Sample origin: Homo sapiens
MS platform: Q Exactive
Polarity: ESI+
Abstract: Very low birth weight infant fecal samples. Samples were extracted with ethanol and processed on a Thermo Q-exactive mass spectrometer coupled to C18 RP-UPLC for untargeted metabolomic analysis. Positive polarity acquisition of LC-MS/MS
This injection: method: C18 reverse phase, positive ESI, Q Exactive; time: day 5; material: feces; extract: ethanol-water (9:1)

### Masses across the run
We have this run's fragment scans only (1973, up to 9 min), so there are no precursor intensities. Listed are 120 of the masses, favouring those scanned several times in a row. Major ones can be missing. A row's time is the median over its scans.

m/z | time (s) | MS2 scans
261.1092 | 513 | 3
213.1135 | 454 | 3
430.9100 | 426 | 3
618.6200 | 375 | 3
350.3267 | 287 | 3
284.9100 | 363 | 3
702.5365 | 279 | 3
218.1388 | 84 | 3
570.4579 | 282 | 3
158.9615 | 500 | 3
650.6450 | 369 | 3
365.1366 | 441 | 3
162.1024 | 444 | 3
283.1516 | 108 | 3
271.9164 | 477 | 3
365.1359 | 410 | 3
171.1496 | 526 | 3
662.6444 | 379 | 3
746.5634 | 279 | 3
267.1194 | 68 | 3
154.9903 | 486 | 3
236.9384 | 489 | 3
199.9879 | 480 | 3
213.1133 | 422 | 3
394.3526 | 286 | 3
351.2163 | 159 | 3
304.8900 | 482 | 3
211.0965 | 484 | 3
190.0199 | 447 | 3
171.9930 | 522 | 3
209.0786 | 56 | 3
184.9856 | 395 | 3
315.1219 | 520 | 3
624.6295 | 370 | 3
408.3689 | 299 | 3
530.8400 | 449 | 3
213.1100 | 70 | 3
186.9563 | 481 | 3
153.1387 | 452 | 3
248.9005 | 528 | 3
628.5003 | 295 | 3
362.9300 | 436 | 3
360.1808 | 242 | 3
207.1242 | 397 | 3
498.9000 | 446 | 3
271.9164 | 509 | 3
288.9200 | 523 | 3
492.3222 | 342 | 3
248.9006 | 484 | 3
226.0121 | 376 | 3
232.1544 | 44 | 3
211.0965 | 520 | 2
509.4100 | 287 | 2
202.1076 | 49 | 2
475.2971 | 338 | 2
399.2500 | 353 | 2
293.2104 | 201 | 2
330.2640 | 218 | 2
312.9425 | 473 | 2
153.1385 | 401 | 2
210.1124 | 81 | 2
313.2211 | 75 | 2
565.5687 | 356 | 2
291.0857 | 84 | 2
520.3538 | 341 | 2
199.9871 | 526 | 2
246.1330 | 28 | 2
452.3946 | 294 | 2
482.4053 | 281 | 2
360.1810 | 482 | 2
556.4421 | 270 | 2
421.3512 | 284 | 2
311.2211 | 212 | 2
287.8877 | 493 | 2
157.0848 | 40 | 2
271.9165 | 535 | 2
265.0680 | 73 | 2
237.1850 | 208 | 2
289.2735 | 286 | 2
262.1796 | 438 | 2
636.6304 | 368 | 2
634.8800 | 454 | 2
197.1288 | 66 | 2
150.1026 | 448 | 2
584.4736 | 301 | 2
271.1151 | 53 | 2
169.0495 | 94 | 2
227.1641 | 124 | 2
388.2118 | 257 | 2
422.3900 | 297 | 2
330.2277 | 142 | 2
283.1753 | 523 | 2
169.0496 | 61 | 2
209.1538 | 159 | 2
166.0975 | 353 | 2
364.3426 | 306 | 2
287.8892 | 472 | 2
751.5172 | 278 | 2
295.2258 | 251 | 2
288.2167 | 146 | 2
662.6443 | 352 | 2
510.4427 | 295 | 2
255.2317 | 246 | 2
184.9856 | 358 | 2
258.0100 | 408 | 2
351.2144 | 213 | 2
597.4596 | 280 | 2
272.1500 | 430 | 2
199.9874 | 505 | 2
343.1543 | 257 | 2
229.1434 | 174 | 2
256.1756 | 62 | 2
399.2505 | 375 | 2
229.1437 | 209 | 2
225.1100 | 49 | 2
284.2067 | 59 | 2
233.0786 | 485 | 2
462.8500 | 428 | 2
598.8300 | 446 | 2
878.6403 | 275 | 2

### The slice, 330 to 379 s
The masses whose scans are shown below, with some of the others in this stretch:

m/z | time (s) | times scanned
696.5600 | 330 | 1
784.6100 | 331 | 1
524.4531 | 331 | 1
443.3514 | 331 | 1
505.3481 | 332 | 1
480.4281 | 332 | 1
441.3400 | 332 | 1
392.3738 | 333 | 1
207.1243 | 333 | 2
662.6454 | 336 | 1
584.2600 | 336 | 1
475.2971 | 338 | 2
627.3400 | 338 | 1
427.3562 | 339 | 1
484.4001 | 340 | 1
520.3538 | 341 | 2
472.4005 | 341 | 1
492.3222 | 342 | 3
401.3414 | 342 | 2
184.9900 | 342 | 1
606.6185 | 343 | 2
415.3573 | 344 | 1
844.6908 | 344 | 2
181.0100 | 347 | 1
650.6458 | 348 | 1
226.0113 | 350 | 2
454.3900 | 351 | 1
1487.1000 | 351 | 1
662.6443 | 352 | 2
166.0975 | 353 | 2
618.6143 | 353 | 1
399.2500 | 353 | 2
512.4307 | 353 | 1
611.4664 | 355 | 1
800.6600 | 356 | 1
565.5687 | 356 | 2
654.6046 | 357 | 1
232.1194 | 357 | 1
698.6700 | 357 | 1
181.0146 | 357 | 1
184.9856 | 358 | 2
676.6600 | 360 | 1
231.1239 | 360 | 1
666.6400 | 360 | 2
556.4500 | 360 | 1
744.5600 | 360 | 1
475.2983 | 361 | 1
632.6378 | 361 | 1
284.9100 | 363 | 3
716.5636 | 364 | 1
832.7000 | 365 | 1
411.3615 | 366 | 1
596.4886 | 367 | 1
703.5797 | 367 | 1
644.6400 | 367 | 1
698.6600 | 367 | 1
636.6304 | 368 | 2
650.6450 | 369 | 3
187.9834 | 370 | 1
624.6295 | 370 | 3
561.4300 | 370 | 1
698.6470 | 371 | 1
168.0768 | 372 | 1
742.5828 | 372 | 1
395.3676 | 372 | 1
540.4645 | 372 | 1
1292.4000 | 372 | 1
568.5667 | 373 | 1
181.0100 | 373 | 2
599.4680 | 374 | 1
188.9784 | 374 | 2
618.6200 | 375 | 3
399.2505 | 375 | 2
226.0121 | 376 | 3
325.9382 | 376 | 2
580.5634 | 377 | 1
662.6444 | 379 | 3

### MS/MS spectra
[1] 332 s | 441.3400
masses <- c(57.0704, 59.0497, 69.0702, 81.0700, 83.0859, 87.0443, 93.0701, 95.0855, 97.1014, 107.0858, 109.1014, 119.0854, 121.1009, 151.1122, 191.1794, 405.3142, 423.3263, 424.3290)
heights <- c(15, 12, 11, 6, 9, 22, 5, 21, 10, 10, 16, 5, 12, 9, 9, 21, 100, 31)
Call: By mass alone: 151.1122 C10H15O+, 121.1009 C9H13+, 109.1014 C8H13+, 107.0858 C8H11+, 97.1014 C7H13+, 95.0855 C7H11+, 87.0443 C4H7O2+, 83.0859 C6H11+, 81.0700 C6H9+, 69.0702 C5H9+, 59.0497 C3H7O+, 57.0704 C4H9+.

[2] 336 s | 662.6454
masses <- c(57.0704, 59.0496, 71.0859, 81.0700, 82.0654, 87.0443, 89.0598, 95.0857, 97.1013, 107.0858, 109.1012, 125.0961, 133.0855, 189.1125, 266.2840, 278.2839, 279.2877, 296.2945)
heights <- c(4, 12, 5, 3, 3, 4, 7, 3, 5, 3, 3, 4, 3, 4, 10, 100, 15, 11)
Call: Probably Cer 43:2;O2, C43H83NO3, as [M+H]+. This scan alone may not settle the call. Confidence 0.84.
Peaks: m/z 59.0496 C3H7O+ | m/z 71.0859 C5H11+ | m/z 87.0443 C4H7O2+ | m/z 97.1013 C7H13+ | m/z 125.0961 C8H13O+ | m/z 266.2840 C18H36N+ | m/z 278.2839 C19H36N+ | m/z 296.2945 C19H38NO+

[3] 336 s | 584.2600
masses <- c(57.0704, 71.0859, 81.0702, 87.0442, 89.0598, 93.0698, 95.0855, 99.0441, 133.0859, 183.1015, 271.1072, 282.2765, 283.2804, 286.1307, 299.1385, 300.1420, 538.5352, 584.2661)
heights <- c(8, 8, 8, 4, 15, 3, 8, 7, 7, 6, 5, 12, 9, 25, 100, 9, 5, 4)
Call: By mass alone: 95.0855 C7H11+, 89.0598 C4H9O2+, 81.0702 C6H9+, 71.0859 C5H11+, 57.0704 C4H9+. Possible markers: 89.0598 (polyethylene glycol unit).

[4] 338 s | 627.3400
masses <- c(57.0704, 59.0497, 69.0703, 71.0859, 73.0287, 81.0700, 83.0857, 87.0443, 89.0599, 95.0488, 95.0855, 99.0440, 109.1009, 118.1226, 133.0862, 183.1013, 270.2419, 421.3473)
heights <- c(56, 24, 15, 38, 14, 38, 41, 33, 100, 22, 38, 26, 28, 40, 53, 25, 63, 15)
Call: Best ion formula, uncertain: C36H52O7P+. This scan alone may not settle the call. Confidence 0.73.
Peaks: m/z 57.0704 C4H9+ | m/z 59.0497 C3H7O+ | m/z 69.0703 C5H9+ | m/z 71.0859 C5H11+ | m/z 73.0287 C3H5O2+ | m/z 81.0700 C6H9+ | m/z 83.0857 C6H11+ | m/z 87.0443 C4H7O2+ | m/z 95.0488 C6H7O+ | m/z 95.0855 C7H11+ | m/z 99.0440 C5H7O2+ | m/z 109.1009 C8H13+ | m/z 183.1013 C10H15O3+

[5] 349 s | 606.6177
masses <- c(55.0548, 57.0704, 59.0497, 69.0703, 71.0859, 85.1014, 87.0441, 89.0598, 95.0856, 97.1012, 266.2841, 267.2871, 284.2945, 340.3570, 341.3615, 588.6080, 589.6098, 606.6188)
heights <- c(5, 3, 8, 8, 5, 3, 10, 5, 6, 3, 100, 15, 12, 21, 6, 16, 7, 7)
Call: Best ion formula, uncertain: C40H80NO2+. This scan alone may not settle the call. Confidence 0.87.
Peaks: m/z 55.0548 C4H7+ | m/z 59.0497 C3H7O+ | m/z 69.0703 C5H9+ | m/z 71.0859 C5H11+ | m/z 87.0441 C4H7O2+ | m/z 95.0856 C7H11+ | m/z 266.2841 C18H36N+ | m/z 284.2945 C18H38NO+ | m/z 340.3570 C22H46NO+ | m/z 588.6080 C40H78NO+ (loss of H2O) | m/z 606.6188 C40H80NO2+ (precursor)
Structure candidates for C40H79NO2 [M+H]+, most likely first: N-[(E,2S,3R)-3-hydroxyoctadec-4-en-2-yl]docosanamide, CCCCCCCCCCCCCC=CC(O)C(C)NC(=O)CCCCCCCCCCCCCCCCCCCCC: 0.27 | not listed: 0.73

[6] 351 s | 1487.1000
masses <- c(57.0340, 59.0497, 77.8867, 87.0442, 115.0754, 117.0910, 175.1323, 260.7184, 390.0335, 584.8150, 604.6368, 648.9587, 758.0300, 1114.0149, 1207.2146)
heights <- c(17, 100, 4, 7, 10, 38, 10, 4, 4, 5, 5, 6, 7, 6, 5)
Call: By mass alone: 87.0442 C4H7O2+, 59.0497 C3H7O+, 57.0340 C3H5O+.

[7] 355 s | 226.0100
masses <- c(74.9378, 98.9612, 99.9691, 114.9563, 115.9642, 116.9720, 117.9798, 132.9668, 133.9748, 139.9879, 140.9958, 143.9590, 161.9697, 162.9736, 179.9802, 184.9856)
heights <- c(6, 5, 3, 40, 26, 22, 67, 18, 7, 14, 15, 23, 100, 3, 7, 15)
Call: Likely inorganic or metal-containing ion. Confidence 0.80.

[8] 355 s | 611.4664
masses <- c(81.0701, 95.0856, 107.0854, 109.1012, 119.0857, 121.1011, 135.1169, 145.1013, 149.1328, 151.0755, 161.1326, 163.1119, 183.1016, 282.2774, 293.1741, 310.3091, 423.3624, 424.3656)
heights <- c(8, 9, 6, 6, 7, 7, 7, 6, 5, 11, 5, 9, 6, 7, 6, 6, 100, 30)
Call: Best ion formula, uncertain: C39H63O5+. This spectrum alone may not be enough to confirm it. Confidence 0.57.
Peaks: m/z 81.0701 C6H9+ | m/z 95.0856 C7H11+ | m/z 107.0854 C8H11+ | m/z 109.1012 C8H13+ | m/z 119.0857 C9H11+ | m/z 121.1011 C9H13+ | m/z 135.1169 C10H15+ | m/z 145.1013 C11H13+ | m/z 149.1328 C11H17+ | m/z 151.0755 C9H11O2+ | m/z 161.1326 C12H17+ | m/z 163.1119 C11H15O+ | m/z 183.1016 C10H15O3+ | m/z 293.1741 C17H25O4+ | m/z 423.3624 C30H47O+

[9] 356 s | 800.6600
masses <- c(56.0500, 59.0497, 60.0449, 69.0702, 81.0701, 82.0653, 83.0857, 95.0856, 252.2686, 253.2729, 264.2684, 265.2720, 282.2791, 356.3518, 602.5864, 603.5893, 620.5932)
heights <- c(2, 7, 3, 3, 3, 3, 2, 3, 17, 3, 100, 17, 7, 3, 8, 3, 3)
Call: Best ion formula, uncertain: C46H90NO9+. Confidence 0.81.
Peaks: m/z 59.0497 C3H7O+ | m/z 252.2686 C17H34N+ | m/z 264.2684 C18H34N+ | m/z 282.2791 C18H36NO+ | m/z 602.5864 C40H76NO2+

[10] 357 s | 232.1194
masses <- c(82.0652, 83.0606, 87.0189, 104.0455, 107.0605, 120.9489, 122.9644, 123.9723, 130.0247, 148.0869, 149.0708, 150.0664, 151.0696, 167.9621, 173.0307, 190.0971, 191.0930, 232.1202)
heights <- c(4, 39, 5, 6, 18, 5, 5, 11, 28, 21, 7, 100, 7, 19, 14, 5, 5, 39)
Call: Ion C11H14N5O+, likely [M+H]+ of C11H13N5O; structure open. Confidence 0.84.
Peaks: m/z 82.0652 C5H8N+ | m/z 83.0606 C4H7N2+ | m/z 107.0605 C6H7N2+ | m/z 148.0869 C8H10N3+ (loss of C3H4N2O) | m/z 149.0708 C8H9N2O+ (loss of C3H5N3) | m/z 150.0664 C7H8N3O+ (loss of C4H6N2) | m/z 190.0971 C10H12N3O+ (loss of CH2N2) | m/z 191.0930 C9H11N4O+ (loss of C2H3N) | m/z 232.1202 C11H14N5O+ (precursor)

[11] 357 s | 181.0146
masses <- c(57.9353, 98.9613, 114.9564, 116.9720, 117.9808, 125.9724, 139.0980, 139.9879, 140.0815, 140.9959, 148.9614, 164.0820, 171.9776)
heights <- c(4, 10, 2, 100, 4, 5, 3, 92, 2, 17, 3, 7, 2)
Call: Likely inorganic or metal-containing ion. Confidence 0.80.

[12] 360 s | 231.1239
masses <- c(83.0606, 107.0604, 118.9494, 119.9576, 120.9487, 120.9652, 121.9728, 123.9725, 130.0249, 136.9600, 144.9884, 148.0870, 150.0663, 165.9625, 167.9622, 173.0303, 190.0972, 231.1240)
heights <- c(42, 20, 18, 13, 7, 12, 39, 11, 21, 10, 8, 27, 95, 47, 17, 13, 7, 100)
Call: Ion formula C12H15N4O+; adduct and structure open. This scan alone may not settle the call.

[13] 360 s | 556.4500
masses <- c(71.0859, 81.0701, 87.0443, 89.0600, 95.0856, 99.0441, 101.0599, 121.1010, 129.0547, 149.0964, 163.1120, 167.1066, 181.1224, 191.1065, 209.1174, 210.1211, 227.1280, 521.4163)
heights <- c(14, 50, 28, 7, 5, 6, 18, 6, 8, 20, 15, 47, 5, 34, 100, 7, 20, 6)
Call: By mass alone: 121.1010 C9H13+, 95.0856 C7H11+, 89.0600 C4H9O2+, 87.0443 C4H7O2+, 81.0701 C6H9+, 71.0859 C5H11+.

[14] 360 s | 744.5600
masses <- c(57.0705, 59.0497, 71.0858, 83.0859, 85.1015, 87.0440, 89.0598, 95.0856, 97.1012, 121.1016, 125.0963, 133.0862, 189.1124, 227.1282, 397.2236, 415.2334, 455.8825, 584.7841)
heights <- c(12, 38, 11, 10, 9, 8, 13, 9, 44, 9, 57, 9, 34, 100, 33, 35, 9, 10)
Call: Best ion formula, uncertain: C41H78NO10+.
Peaks: m/z 57.0705 C4H9+ | m/z 59.0497 C3H7O+ | m/z 71.0858 C5H11+ | m/z 83.0859 C6H11+ | m/z 85.1015 C6H13+ | m/z 87.0440 C4H7O2+ | m/z 95.0856 C7H11+ | m/z 97.1012 C7H13+ | m/z 121.1016 C9H13+ | m/z 125.0963 C8H13O+ | m/z 189.1124 C9H17O4+ | m/z 227.1282 C12H19O4+ | m/z 397.2236 C21H33O7+ | m/z 415.2334 C21H35O8+

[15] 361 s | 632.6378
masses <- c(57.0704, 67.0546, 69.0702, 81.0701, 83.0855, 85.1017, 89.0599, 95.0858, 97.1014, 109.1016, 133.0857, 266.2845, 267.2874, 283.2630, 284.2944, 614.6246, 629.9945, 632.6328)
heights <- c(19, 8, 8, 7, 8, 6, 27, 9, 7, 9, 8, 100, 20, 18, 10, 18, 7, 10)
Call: Tentative formulas, best first: C42H82NO2+, score 0.81. Under C42H82NO2+: peaks explained: 614.6246 C42H80NO+, 284.2944 C18H38NO+, 283.2630 C18H35O2+, 266.2845 C18H36N+, 109.1016 C8H13+, 97.1014 C7H13+, 95.0858 C7H11+, 85.1017 C6H13+, 83.0855 C6H11+, 81.0701 C6H9+, 69.0702 C5H9+, 67.0546 C5H7+, 57.0704 C4H9+.

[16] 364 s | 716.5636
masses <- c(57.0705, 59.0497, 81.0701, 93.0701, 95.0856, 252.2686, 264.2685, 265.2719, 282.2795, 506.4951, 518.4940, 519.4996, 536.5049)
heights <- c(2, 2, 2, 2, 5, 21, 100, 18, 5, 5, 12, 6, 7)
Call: Probably HexCer 34:1;O3, C40H77NO9, as [M+H]+. Confidence 0.73.
Peaks: m/z 95.0856 C7H11+ | m/z 252.2686 C17H34N+ | m/z 264.2685 C18H34N+ | m/z 282.2795 C18H36NO+ | m/z 506.4951 C33H64NO2+ | m/z 518.4940 C34H64NO2+ | m/z 536.5049 C34H66NO3+

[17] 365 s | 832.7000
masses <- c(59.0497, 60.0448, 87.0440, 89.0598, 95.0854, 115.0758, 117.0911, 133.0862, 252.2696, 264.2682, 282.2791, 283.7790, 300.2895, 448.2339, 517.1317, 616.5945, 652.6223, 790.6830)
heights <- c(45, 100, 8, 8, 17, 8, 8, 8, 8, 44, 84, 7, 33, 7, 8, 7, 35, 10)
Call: By mass alone: 115.0758 C6H11O2+, 95.0854 C7H11+, 89.0598 C4H9O2+, 87.0440 C4H7O2+, 60.0448 C2H6NO+, 59.0497 C3H7O+.

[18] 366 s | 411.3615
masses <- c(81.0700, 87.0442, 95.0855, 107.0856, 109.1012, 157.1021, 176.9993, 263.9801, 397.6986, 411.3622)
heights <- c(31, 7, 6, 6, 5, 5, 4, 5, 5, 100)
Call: Ion C29H47O+, likely [M+H]+ of C29H46O; structure open. Confidence 0.81. Class: Steroids and steroid derivatives.
Peaks: m/z 81.0700 C6H9+ | m/z 95.0855 C7H11+ | m/z 107.0856 C8H11+ | m/z 109.1012 C8H13+ | m/z 157.1021 C12H13+ | m/z 411.3622 C29H47O+ (precursor)
Structure candidates for C29H46O [M+H]+, most likely first: Stigmasta-3,5-dien-7-one, CCC(CCC(C)C1CCC2C3C(=O)C=C4C=CCCC4(C)C3CCC12C)C(C)C: 0.53 | Stigmasta-4,6-dien-3-one, CCC(CCC(C)C1CCC2C3C=CC4=CC(=O)CCC4(C)C3CCC12C)C(C)C: 0.06 | CCC(CCC(C)C1CCC2C3CC(=O)C4=CC=CCC4(C)C3CCC12C)C(C)C: 0.05 | not listed: 0.36

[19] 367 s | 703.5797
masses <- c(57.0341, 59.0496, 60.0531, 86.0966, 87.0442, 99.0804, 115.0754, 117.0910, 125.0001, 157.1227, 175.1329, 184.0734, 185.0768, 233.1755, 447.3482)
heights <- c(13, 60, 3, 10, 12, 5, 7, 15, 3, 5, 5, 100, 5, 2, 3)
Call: By mass alone: 157.1227 C9H17O2+, 87.0442 C4H7O2+, 86.0966 C5H12N+, 59.0496 C3H7O+, 57.0341 C3H5O+.

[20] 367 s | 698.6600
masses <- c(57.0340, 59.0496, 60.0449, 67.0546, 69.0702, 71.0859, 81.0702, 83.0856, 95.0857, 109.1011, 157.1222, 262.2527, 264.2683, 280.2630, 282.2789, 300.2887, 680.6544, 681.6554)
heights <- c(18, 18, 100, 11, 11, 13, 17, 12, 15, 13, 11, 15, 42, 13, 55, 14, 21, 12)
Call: By mass alone: 109.1011 C8H13+, 95.0857 C7H11+, 83.0856 C6H11+, 81.0702 C6H9+, 71.0859 C5H11+, 69.0702 C5H9+, 67.0546 C5H7+, 60.0449 C2H6NO+, 59.0496 C3H7O+, 57.0340 C3H5O+.

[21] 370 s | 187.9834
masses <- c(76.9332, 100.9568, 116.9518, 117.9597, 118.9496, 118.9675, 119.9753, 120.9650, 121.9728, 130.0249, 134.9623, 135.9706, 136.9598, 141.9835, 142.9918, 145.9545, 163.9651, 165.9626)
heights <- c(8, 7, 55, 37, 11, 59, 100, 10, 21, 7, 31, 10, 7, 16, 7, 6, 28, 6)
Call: Likely inorganic or metal-containing ion. Confidence 0.80.

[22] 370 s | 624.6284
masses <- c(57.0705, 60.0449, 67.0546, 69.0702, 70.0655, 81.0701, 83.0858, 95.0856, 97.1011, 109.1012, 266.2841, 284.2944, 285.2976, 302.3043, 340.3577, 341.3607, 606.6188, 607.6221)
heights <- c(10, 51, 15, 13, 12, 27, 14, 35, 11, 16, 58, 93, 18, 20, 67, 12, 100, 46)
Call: C40H81NO3, [M+H]+: Cer 40:0;O2 or an isomer (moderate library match). (ceramide).
Peaks: m/z 95.0856 C7H11+ | m/z 97.1011 C7H13+ | m/z 109.1012 C8H13+ | m/z 266.2841 C18H36N+ | m/z 284.2944 C18H38NO+ | m/z 302.3043 C18H40NO2+ | m/z 340.3577 C22H46NO+ | m/z 606.6188 C40H80NO2+ (loss of H2O)

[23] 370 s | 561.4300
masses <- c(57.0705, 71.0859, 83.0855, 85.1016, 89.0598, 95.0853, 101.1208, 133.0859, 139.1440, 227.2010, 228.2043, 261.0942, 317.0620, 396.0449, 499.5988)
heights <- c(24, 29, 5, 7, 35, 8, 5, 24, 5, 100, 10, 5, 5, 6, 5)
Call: By mass alone: 95.0853 C7H11+, 89.0598 C4H9O2+, 85.1016 C6H13+, 83.0855 C6H11+, 71.0859 C5H11+, 57.0705 C4H9+. Possible markers: 89.0598 (polyethylene glycol unit).

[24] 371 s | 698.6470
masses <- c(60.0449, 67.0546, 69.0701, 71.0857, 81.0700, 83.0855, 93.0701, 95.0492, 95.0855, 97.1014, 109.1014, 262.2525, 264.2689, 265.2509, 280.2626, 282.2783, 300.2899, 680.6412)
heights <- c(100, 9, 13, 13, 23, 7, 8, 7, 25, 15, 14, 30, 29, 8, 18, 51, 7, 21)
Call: By mass alone: 109.1014 C8H13+, 97.1014 C7H13+, 95.0855 C7H11+, 93.0701 C7H9+, 83.0855 C6H11+, 81.0700 C6H9+, 71.0857 C5H11+, 69.0701 C5H9+, 67.0546 C5H7+, 60.0449 C2H6NO+. Tentative formulas, best first: C46H84NO3+, score 0.44.

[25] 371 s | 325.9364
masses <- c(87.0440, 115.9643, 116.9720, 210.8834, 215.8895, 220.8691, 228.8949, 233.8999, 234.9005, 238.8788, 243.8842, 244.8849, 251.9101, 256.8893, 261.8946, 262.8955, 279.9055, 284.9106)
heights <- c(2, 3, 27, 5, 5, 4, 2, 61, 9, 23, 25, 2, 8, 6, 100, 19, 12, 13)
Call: Likely inorganic or metal-containing ion. Confidence 0.80.

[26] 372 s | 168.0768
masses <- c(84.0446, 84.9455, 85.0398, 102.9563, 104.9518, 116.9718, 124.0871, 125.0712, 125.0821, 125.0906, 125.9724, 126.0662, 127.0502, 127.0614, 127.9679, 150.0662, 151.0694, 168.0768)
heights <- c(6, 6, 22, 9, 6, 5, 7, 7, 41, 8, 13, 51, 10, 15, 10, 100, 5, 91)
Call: Ion C7H10N3O2+, likely [M+H]+ of C7H9N3O2; structure open. Confidence 0.86.
Peaks: m/z 84.0446 C4H6NO+ (loss of C3H4N2O) | m/z 85.0398 C3H5N2O+ (loss of C4H5NO) | m/z 124.0871 C6H10N3+ (loss of CO2) | m/z 125.0712 C6H9N2O+ (loss of HNCO) | m/z 126.0662 C5H8N3O+ (loss of C2H2O) | m/z 127.0502 C5H7N2O2+ (loss of C2H3N) | m/z 150.0662 C7H8N3O+ (loss of H2O) | m/z 168.0768 C7H10N3O2+ (precursor)

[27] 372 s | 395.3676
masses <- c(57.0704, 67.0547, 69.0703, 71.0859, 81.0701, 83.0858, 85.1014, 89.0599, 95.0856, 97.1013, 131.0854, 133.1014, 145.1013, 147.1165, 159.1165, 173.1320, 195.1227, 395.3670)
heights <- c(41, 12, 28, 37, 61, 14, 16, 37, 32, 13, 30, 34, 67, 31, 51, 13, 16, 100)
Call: Ion C29H47+, likely [M+H-2H2O]+ of C29H50O2; structure open. Confidence 0.83. Class: Steroids and steroid derivatives.
Peaks: m/z 57.0704 C4H9+ | m/z 67.0547 C5H7+ | m/z 69.0703 C5H9+ | m/z 71.0859 C5H11+ | m/z 81.0701 C6H9+ | m/z 83.0858 C6H11+ | m/z 85.1014 C6H13+ | m/z 95.0856 C7H11+ | m/z 97.1013 C7H13+ | m/z 131.0854 C10H11+ | m/z 133.1014 C10H13+ | m/z 145.1013 C11H13+ | m/z 147.1165 C11H15+ | m/z 159.1165 C12H15+ | m/z 173.1320 C13H17+ | m/z 395.3670 C29H47+ (precursor)

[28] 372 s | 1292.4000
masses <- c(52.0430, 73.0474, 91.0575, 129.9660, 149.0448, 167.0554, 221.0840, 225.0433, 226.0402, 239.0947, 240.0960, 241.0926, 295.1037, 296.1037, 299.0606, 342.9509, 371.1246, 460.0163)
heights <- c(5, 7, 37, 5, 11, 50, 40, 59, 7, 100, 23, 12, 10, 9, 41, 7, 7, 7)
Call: Likely siloxane background ion. Confidence 0.95.

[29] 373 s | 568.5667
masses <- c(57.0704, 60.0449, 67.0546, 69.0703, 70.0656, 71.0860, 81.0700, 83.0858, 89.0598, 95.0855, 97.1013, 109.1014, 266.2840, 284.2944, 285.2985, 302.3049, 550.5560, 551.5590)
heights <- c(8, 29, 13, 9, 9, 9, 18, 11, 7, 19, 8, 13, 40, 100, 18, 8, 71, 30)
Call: Tentative: Cer 36:0;O2 (C36H73NO3, [M+H]+). Belongs to ceramide.
Peaks: m/z 95.0855 C7H11+ | m/z 97.1013 C7H13+ | m/z 109.1014 C8H13+ | m/z 266.2840 C18H36N+ | m/z 284.2944 C18H38NO+ | m/z 302.3049 C18H40NO2+ | m/z 550.5560 C36H72NO2+ (loss of H2O)

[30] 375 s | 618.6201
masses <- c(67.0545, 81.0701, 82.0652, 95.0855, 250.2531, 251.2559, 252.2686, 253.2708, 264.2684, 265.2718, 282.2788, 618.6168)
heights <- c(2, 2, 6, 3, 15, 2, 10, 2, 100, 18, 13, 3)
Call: The fragments point to ceramide: Cer 18:1;O2/23:0, C41H81NO3, [M+H-H2O]+. Double-bond positions are not determined.
Peaks: m/z 82.0652 C5H8N+ | m/z 250.2531 C17H32N+ | m/z 252.2686 C17H34N+ | m/z 264.2684 C18H34N+ | m/z 282.2788 C18H36NO+ | m/z 618.6168 C41H80NO2+ (precursor)

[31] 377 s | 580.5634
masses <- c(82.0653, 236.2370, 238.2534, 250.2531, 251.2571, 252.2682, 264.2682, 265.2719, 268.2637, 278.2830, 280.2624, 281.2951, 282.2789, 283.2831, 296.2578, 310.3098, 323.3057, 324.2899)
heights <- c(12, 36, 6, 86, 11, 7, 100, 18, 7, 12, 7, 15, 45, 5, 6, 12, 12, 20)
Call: Lipid: Cer 37:1;O2 (C37H73NO3, [M+H]+).
Peaks: m/z 82.0653 C5H8N+ | m/z 236.2370 C16H30N+ | m/z 238.2534 C16H32N+ | m/z 250.2531 C17H32N+ | m/z 252.2682 C17H34N+ | m/z 264.2682 C18H34N+ | m/z 268.2637 C17H34NO+ | m/z 278.2830 C19H36N+ | m/z 280.2624 C18H34NO+ | m/z 282.2789 C18H36NO+ | m/z 296.2578 C18H34NO2+ | m/z 310.3098 C20H40NO+ | m/z 324.2899 C20H38NO2+

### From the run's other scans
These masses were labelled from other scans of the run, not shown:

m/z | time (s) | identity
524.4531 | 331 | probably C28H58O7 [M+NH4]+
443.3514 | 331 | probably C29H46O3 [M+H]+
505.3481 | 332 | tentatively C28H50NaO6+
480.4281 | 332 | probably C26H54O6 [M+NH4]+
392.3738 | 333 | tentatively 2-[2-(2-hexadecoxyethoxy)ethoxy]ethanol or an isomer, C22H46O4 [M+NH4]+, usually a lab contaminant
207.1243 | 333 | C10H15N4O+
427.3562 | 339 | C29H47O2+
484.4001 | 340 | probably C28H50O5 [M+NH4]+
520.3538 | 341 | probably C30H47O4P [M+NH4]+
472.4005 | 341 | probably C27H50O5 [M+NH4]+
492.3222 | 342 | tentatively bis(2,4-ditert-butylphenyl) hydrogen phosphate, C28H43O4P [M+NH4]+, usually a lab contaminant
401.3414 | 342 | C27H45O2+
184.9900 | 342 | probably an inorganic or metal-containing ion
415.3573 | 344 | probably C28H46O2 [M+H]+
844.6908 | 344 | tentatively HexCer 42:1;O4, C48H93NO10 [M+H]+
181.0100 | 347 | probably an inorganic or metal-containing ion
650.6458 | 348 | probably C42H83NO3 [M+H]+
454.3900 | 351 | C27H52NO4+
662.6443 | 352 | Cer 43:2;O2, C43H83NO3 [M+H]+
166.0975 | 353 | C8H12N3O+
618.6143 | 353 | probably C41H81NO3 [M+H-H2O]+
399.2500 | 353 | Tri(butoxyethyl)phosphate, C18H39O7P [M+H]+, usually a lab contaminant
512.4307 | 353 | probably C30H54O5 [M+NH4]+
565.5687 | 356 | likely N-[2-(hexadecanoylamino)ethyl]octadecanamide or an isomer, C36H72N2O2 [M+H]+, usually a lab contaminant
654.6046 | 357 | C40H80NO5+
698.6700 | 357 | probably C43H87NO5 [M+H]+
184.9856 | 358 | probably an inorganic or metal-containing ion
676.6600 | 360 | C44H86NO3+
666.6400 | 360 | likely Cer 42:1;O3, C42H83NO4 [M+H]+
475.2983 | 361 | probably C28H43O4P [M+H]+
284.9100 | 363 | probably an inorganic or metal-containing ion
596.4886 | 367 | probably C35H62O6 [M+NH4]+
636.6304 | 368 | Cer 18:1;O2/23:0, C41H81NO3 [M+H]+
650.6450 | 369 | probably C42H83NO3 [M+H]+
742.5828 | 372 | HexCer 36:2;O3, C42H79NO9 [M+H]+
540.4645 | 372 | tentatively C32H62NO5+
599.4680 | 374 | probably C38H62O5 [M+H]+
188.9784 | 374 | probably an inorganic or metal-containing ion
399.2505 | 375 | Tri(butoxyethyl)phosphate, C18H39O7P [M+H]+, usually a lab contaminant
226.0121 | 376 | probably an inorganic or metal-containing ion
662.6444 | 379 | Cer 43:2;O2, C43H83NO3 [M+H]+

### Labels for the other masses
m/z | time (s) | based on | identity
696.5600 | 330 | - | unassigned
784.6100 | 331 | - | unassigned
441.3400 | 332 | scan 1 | unassigned
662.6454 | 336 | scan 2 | likely Cer 43:2;O2, C43H83NO3 [M+H]+
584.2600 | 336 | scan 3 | unassigned
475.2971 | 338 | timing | probably [M+H]+ of the molecule that gives 492.3222 (C28H43O4P), usually a lab contaminant
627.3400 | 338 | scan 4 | tentatively C36H52O7P+
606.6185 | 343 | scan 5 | tentatively C40H80NO2+
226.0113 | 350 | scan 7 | probably an inorganic or metal-containing ion
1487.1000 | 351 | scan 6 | unassigned
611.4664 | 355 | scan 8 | tentatively C39H63O5+
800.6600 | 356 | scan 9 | tentatively C46H90NO9+
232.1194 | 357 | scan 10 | probably C11H13N5O [M+H]+
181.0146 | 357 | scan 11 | probably an inorganic or metal-containing ion
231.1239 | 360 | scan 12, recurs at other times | probably C12H15N4O+ (perhaps background, or a peak's tail)
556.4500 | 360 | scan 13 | unassigned
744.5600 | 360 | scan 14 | tentatively C41H78NO10+
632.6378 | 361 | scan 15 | unassigned
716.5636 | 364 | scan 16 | likely HexCer 34:1;O3, C40H77NO9 [M+H]+
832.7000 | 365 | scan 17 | unassigned
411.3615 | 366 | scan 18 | probably C29H46O [M+H]+
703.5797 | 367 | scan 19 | unassigned
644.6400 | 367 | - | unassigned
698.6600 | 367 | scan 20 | unassigned
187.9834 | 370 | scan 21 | probably an inorganic or metal-containing ion
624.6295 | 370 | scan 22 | tentatively Cer 40:0;O2 or an isomer, C40H81NO3 [M+H]+
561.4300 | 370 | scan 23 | unassigned
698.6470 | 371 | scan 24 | unassigned
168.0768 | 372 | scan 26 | probably C7H9N3O2 [M+H]+
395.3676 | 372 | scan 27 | probably C29H50O2 [M+H-2H2O]+
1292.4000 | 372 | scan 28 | probably a siloxane background ion
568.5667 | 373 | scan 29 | tentatively Cer 36:0;O2 or an isomer, C36H73NO3 [M+H]+
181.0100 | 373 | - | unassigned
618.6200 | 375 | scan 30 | Cer 18:1;O2/23:0, C41H81NO3 [M+H-H2O]+
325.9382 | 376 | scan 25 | probably an inorganic or metal-containing ion
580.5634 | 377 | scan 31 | Cer 37:1;O2, C37H73NO3 [M+H]+

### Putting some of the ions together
- At 342 s, 2 masses probably come from one molecule, tentatively bis(2,4-ditert-butylphenyl) hydrogen phosphate (C28H43O4P), usually a lab contaminant: 492.3222 [M+NH4]+ and 475.2971 [M+H]+.